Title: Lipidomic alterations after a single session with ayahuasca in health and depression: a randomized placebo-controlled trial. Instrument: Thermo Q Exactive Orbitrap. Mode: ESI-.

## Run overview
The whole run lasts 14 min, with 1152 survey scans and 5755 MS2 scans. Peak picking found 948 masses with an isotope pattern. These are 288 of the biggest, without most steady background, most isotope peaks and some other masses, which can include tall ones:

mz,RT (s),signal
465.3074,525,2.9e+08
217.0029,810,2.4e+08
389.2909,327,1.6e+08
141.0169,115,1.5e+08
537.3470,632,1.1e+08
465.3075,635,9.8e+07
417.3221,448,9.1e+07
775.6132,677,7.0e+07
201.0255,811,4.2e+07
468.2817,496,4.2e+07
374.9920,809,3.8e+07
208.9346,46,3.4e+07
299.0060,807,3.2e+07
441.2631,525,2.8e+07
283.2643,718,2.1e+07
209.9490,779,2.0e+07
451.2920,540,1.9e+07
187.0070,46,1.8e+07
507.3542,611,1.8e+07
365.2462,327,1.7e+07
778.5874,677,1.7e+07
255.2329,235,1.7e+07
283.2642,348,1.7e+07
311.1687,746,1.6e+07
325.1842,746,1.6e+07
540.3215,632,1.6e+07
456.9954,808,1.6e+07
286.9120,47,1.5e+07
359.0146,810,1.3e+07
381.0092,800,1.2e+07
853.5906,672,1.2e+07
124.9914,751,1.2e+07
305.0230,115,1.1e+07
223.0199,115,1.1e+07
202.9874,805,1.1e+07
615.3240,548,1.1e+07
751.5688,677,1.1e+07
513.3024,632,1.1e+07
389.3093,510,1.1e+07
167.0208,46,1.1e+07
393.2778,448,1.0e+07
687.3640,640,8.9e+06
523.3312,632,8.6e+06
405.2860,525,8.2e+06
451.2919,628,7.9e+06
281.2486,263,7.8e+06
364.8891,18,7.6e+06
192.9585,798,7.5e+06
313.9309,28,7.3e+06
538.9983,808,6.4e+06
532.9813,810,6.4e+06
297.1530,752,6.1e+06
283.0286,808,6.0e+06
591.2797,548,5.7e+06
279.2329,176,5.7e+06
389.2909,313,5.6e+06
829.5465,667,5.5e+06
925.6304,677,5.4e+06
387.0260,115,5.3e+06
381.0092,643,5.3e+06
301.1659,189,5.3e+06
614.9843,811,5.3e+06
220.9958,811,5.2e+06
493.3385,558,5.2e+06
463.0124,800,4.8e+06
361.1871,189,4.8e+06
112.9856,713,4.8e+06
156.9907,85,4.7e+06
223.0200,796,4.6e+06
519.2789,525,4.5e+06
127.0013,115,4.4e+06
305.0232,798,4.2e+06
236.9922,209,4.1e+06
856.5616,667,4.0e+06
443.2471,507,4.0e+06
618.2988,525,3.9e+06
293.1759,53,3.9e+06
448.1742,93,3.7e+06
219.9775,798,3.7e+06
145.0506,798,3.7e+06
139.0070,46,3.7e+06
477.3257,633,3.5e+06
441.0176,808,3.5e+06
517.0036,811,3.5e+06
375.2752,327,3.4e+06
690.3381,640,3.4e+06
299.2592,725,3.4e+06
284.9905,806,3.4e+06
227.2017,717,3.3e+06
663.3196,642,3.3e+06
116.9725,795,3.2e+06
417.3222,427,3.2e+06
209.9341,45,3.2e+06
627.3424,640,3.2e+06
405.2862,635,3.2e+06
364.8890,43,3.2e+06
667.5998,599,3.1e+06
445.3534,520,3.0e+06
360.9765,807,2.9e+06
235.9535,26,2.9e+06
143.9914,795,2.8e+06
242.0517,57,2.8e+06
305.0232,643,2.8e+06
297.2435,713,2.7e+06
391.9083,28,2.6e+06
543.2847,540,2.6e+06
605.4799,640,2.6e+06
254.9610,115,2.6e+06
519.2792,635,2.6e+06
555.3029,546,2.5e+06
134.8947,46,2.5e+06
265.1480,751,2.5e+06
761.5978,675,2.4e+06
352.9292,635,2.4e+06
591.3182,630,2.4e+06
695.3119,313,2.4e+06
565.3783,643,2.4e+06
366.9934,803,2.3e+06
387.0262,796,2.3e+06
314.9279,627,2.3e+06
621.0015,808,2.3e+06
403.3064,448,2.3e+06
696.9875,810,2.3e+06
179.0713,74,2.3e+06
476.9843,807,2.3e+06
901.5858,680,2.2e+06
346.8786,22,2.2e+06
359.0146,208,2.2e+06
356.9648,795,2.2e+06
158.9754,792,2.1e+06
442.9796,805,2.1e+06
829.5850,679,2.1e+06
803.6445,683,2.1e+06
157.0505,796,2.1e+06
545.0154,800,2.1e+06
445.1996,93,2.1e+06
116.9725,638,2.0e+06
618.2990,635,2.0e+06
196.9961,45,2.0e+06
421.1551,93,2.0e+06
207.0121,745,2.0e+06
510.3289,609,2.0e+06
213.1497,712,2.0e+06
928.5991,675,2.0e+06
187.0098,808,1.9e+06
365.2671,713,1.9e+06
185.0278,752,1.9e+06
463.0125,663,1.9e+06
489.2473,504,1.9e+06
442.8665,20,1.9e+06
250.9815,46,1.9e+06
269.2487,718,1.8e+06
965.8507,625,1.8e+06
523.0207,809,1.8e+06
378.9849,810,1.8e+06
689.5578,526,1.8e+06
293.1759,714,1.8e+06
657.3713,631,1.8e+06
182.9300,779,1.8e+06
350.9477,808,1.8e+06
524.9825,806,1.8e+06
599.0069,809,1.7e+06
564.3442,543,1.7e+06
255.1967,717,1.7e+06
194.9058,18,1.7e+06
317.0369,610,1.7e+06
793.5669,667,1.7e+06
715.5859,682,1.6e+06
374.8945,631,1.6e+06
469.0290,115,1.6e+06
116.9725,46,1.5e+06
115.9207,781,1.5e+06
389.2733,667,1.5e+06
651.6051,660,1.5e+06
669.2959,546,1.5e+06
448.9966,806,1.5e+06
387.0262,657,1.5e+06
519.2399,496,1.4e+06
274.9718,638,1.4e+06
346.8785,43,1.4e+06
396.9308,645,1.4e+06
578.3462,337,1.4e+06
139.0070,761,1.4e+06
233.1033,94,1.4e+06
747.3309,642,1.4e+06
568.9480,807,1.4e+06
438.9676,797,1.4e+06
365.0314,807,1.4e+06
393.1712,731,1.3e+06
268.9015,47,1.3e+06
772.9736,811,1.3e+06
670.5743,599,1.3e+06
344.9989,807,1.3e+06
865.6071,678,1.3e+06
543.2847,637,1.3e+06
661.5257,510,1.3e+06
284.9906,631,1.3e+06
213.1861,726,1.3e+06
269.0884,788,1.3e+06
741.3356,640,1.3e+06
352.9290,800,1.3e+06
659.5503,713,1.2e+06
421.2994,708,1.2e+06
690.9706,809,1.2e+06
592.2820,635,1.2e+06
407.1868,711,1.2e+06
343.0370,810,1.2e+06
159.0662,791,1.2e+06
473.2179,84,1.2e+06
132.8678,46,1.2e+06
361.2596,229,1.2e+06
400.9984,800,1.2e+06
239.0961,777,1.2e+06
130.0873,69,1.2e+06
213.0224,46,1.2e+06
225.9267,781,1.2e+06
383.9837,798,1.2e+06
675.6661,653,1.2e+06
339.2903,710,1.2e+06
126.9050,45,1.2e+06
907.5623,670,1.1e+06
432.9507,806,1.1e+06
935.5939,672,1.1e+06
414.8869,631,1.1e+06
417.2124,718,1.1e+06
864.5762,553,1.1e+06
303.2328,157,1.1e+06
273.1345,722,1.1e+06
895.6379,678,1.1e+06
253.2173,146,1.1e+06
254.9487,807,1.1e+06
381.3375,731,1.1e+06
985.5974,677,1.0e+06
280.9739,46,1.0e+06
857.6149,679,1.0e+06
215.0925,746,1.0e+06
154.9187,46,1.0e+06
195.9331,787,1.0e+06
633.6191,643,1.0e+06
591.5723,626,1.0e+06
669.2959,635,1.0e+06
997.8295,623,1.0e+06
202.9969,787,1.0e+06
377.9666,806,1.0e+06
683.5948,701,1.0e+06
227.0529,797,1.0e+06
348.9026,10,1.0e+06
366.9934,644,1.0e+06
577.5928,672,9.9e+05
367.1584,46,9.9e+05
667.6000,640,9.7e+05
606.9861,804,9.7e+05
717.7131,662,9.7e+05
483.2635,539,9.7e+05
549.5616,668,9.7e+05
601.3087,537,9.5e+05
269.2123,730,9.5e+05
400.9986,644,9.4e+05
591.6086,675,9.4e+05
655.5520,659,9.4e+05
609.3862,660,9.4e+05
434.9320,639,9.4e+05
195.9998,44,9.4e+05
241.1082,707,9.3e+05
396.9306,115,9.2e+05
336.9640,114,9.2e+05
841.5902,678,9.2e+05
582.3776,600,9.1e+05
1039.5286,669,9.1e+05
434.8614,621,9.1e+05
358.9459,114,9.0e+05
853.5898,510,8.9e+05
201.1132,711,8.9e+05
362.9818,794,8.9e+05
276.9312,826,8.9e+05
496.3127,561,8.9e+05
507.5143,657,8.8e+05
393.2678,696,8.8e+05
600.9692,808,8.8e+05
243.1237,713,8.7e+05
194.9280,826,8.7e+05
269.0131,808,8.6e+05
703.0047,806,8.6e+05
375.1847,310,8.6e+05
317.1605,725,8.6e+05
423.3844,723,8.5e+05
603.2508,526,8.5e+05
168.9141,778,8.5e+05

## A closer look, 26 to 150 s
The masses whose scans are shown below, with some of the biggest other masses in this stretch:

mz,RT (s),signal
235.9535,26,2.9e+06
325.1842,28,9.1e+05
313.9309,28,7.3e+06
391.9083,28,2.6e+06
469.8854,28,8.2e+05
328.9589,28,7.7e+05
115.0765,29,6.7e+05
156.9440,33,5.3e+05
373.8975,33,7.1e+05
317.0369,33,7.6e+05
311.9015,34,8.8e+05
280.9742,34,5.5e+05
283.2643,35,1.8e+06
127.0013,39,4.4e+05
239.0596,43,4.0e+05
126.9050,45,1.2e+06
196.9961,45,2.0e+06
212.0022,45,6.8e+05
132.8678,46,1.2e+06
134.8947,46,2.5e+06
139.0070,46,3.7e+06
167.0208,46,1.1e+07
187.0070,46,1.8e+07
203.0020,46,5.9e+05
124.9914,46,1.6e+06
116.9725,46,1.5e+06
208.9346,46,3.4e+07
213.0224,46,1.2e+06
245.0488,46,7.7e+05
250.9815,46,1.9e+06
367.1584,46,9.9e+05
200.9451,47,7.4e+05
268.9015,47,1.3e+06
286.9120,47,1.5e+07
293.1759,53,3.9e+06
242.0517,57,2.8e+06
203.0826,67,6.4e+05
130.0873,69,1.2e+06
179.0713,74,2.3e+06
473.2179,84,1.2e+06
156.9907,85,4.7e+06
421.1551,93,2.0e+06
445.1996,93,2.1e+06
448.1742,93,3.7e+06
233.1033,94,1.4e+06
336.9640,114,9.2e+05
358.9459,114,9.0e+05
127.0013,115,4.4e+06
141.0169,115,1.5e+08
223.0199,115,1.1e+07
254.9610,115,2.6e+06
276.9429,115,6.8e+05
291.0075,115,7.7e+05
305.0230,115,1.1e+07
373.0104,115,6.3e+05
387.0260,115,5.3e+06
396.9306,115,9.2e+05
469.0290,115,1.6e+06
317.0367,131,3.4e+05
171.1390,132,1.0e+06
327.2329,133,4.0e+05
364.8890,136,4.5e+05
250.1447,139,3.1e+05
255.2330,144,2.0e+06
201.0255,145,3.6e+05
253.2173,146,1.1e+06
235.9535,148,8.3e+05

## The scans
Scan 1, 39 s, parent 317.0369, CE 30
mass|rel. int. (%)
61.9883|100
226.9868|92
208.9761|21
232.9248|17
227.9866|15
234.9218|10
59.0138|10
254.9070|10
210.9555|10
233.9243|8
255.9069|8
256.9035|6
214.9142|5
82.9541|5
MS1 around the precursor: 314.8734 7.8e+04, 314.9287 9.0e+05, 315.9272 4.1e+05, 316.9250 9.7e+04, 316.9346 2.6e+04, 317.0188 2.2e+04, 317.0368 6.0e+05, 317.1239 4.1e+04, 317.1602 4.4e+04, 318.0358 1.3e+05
Reads as inorganic or metal-containing ion. (p = 0.80)

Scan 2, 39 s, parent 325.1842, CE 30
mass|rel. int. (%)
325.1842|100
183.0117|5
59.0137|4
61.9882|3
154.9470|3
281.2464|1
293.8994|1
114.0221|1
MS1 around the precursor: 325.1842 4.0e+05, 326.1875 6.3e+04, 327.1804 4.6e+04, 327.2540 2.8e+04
Ion formula probably C18H29O3S-. (p = 0.72). Likely class: Benzene and substituted derivatives.
Peak formulas, by exact mass: m/z 59.0137 C2H3O2-; m/z 183.0117 C8H7O3S-; m/z 325.1842 C18H29O3S- (precursor)

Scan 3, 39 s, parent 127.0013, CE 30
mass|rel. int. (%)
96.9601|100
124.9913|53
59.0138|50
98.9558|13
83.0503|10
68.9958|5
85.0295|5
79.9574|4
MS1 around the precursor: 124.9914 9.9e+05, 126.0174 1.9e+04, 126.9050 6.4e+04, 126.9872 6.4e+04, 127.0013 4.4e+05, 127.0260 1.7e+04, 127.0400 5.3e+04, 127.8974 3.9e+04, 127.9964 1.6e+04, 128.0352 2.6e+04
By mass alone: 59.0138 C2H3O2-.

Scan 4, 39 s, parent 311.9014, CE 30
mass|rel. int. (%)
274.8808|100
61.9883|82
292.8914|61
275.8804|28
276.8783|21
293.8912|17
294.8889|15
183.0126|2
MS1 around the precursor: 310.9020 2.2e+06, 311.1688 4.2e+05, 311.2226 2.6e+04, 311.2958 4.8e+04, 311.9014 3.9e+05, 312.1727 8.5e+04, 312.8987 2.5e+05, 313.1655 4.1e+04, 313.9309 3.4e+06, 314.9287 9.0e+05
Reads as inorganic or metal-containing ion. (p = 0.80) The spectrum may be mixed.

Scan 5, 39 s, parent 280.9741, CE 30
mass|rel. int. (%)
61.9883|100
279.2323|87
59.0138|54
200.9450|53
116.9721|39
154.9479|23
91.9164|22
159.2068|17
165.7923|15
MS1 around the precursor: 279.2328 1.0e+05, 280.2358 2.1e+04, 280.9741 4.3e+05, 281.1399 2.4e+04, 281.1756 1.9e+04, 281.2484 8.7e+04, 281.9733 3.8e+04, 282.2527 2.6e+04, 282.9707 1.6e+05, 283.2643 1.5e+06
Reads as inorganic or metal-containing ion. A better scan would help confirm this. (p = 0.78)

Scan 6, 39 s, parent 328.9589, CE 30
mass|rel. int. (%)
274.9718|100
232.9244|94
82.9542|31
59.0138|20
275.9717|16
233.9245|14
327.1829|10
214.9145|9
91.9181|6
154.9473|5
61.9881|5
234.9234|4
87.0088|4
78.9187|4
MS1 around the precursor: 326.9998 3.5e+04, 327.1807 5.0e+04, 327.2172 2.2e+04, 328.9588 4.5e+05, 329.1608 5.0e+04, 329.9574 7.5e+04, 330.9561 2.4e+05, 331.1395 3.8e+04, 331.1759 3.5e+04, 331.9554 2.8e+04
Reads as inorganic or metal-containing ion. (p = 0.80)

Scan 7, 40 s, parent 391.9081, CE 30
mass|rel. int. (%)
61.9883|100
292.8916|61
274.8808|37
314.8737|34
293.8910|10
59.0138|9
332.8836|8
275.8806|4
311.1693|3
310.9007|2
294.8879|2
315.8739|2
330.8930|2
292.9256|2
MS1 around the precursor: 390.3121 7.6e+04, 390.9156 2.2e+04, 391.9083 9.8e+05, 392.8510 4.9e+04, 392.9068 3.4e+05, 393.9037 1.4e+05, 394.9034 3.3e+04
Reads as inorganic or metal-containing ion. (p = 0.80)

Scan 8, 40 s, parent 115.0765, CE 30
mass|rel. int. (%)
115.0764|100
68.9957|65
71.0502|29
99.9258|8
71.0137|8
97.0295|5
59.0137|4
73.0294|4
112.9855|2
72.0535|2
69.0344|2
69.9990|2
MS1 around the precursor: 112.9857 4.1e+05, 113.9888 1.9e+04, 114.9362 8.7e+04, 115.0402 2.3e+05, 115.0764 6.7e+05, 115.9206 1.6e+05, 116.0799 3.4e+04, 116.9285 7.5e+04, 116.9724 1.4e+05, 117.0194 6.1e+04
Likely formula C6H12O2 ([M-H]-, ion C6H11O2-).

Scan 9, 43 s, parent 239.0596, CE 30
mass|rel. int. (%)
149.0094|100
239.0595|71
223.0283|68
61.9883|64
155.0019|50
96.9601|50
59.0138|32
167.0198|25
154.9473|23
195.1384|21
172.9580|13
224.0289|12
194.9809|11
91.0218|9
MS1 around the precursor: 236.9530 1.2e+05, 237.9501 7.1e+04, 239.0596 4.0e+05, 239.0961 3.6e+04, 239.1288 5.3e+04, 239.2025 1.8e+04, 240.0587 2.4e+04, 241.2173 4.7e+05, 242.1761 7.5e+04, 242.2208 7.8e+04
By mass alone: 59.0138 C2H3O2-.

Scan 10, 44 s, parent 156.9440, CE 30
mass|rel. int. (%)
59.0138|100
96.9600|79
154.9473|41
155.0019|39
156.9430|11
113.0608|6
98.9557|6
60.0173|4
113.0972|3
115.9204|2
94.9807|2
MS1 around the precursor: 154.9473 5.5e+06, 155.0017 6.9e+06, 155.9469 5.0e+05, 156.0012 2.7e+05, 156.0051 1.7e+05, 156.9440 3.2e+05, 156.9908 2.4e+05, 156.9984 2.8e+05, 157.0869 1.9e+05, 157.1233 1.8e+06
No annotation. The spectrum may be mixed.

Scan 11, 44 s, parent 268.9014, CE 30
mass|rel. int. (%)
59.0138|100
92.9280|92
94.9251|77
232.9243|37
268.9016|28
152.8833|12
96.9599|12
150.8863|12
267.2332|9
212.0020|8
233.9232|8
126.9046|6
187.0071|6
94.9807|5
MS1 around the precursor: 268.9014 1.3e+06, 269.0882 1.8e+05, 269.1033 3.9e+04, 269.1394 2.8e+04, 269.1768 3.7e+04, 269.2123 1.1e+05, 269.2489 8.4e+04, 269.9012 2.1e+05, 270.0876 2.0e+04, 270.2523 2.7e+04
Reads as inorganic or metal-containing ion. (p = 0.80)

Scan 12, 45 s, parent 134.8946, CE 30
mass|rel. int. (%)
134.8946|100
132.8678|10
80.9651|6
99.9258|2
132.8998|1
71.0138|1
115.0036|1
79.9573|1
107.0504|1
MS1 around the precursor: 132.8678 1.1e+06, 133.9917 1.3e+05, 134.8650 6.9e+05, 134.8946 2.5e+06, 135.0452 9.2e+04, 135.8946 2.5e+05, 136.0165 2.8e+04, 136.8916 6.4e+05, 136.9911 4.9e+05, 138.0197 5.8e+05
Reads as inorganic or metal-containing ion. (p = 0.80)

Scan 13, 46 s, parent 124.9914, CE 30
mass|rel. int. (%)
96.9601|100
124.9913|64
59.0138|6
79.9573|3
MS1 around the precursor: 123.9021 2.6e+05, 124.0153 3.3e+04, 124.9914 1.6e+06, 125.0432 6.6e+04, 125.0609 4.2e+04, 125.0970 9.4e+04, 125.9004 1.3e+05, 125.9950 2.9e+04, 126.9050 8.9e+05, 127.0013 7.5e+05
Likely Ethyl sulfate, CCOS(=O)(=O)O (C2H6O4S, [M-H]-). (p = 0.88). Likely class: Organic sulfuric acids and derivatives.
Peak formulas, by exact mass: m/z 59.0138 C2H3O2- loss of H2O2S; m/z 96.9601 HO4S- hydrogen sulfate; m/z 124.9913 C2H5O4S- (precursor)
Candidates for C2H6O4S [M-H]-, with the chance of each: Ethyl sulfate, CCOS(=O)(=O)O (88%); other (12%)

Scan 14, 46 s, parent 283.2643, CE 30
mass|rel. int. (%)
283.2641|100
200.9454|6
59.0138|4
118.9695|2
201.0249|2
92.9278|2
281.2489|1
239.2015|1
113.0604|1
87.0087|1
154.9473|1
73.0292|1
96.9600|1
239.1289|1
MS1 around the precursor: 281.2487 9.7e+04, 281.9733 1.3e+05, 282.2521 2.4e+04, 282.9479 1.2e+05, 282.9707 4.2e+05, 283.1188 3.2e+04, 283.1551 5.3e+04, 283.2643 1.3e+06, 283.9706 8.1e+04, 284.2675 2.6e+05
Likely formula C18H36O2 ([M-H]-, ion C18H35O2-).

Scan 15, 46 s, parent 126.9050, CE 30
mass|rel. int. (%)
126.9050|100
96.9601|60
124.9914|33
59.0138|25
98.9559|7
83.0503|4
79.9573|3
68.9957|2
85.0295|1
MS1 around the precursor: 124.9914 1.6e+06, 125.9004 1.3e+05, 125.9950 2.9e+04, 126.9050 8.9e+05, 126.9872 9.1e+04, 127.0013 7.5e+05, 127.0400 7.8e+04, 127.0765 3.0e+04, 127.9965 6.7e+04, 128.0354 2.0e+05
Unassigned. The spectrum may be mixed.

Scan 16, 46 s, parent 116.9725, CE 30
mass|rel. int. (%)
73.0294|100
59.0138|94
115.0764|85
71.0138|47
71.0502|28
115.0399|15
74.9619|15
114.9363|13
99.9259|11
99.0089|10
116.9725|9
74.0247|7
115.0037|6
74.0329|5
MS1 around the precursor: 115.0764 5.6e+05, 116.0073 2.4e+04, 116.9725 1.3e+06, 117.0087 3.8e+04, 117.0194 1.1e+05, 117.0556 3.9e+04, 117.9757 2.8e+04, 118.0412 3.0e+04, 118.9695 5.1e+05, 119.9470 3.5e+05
Precursor loses C2H2O to 74.9619.

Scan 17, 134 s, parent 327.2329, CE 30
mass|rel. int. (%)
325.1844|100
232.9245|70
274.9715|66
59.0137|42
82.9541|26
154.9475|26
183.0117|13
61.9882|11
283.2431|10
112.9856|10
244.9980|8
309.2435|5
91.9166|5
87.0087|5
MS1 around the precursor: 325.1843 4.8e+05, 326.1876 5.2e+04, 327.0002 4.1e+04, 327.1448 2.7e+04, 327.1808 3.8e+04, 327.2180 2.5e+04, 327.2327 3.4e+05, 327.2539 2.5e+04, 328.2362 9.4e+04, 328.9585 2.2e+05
Ion formula probably C22H31O2-. Much of the strong signal is not assigned to this ion.

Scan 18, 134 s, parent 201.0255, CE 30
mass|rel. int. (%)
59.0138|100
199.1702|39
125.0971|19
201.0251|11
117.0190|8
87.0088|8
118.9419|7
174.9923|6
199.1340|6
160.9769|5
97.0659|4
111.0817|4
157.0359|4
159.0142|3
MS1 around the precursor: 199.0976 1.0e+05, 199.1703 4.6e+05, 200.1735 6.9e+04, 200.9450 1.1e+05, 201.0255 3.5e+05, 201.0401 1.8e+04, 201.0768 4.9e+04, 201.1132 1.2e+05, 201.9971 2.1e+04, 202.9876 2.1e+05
No annotation.

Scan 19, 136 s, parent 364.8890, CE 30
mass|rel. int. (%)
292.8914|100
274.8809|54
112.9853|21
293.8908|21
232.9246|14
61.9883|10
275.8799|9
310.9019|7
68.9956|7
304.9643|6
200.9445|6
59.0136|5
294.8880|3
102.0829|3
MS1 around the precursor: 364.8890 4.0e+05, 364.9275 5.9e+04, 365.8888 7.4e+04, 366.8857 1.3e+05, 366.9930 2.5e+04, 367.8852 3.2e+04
Reads as inorganic or metal-containing ion. (p = 0.80)

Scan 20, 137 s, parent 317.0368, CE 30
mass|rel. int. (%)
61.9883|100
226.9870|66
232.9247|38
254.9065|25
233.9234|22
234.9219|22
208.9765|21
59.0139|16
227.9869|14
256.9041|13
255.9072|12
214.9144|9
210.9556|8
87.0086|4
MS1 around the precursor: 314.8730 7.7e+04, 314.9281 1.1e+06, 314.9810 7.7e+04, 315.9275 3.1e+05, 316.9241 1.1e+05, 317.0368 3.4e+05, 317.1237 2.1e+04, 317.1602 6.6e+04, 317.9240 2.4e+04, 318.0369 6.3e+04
Reads as inorganic or metal-containing ion. (p = 0.80)

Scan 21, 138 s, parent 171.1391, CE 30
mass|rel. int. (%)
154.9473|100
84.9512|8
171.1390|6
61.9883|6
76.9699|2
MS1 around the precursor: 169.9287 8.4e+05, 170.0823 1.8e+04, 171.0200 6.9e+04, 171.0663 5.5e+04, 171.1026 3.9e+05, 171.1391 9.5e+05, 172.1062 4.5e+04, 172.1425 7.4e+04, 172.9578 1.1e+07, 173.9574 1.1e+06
Likely formula C10H20O2 ([M-H]-, ion C10H19O2-). Much of the strong signal is not assigned to this ion.

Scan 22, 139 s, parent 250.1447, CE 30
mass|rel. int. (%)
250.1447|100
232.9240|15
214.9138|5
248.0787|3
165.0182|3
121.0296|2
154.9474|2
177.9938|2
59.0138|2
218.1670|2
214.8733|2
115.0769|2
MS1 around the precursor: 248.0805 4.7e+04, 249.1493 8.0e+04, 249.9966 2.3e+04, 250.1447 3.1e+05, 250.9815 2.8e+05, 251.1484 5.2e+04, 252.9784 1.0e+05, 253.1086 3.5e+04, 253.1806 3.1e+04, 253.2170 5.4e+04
By mass alone: 115.0769 C6H11O2-, 59.0138 C2H3O2-.

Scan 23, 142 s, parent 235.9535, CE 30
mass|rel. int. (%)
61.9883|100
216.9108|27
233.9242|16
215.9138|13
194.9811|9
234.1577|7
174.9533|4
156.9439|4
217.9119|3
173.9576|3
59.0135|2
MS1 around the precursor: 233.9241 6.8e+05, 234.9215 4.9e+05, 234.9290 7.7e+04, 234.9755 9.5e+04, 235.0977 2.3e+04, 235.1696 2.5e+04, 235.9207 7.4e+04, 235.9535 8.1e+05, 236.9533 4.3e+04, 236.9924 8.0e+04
Reads as inorganic or metal-containing ion. (p = 0.80)

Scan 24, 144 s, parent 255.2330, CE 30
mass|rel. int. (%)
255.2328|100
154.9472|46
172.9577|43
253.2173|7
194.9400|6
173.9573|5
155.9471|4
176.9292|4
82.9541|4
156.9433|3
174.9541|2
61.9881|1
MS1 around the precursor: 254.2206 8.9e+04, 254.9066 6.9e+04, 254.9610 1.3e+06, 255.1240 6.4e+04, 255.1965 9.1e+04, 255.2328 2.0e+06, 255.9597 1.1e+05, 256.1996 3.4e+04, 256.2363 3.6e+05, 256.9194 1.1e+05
Composition C16H31O2-; not identified further.

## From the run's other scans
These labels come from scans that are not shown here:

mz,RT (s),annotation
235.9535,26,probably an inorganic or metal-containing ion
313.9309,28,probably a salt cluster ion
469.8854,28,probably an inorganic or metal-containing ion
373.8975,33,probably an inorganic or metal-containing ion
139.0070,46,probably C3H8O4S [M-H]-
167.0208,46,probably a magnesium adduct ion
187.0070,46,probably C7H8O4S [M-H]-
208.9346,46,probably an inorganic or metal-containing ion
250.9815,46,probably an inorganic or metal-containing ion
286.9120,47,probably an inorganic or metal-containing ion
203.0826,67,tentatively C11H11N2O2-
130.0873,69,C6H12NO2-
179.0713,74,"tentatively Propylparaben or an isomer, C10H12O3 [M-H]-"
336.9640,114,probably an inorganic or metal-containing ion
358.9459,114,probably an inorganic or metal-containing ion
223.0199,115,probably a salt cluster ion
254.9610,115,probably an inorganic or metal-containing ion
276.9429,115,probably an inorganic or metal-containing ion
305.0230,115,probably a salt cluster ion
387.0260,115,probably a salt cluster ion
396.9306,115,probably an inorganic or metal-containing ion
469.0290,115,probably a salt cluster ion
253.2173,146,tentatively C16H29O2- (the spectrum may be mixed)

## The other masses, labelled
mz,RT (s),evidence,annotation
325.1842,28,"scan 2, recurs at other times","tentatively C18H29O3S- (perhaps background, or a peak's tail)"
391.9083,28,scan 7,probably an inorganic or metal-containing ion
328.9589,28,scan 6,probably an inorganic or metal-containing ion
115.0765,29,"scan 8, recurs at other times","probably C6H12O2 [M-H]- (perhaps background, or a peak's tail)"
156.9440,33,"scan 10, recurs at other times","unassigned (perhaps background, or a peak's tail)"
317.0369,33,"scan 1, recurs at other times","probably an inorganic or metal-containing ion (perhaps background, or a peak's tail)"
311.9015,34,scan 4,probably an inorganic or metal-containing ion
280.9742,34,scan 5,probably an inorganic or metal-containing ion
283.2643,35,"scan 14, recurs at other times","probably C18H36O2 [M-H]- (perhaps background, or a peak's tail)"
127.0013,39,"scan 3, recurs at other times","unassigned (perhaps background, or a peak's tail)"
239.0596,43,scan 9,unassigned
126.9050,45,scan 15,unassigned
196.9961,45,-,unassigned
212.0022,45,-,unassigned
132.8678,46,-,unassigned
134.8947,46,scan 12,probably an inorganic or metal-containing ion
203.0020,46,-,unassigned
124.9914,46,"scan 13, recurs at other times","likely Ethyl sulfate, C2H6O4S [M-H]- (perhaps background, or a peak's tail)"
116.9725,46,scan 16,unassigned
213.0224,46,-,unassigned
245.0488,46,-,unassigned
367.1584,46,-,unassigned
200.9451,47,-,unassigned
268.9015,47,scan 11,probably an inorganic or metal-containing ion
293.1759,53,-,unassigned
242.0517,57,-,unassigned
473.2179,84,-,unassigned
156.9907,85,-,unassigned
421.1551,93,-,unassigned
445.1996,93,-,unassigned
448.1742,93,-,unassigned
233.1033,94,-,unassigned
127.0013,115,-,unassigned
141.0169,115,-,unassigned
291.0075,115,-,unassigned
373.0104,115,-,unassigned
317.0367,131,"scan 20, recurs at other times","probably an inorganic or metal-containing ion (perhaps background, or a peak's tail)"
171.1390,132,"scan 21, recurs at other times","probably C10H20O2 [M-H]- (the spectrum may be mixed) (perhaps background, or a peak's tail)"
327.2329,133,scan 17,tentatively C22H31O2- (the spectrum may be mixed)
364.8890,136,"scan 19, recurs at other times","probably an inorganic or metal-containing ion (perhaps background, or a peak's tail)"
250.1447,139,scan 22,unassigned
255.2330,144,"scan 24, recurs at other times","probably C16H31O2- (perhaps background, or a peak's tail)"
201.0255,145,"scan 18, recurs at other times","unassigned (perhaps background, or a peak's tail)"
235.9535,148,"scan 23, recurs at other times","probably an inorganic or metal-containing ion (perhaps background, or a peak's tail)"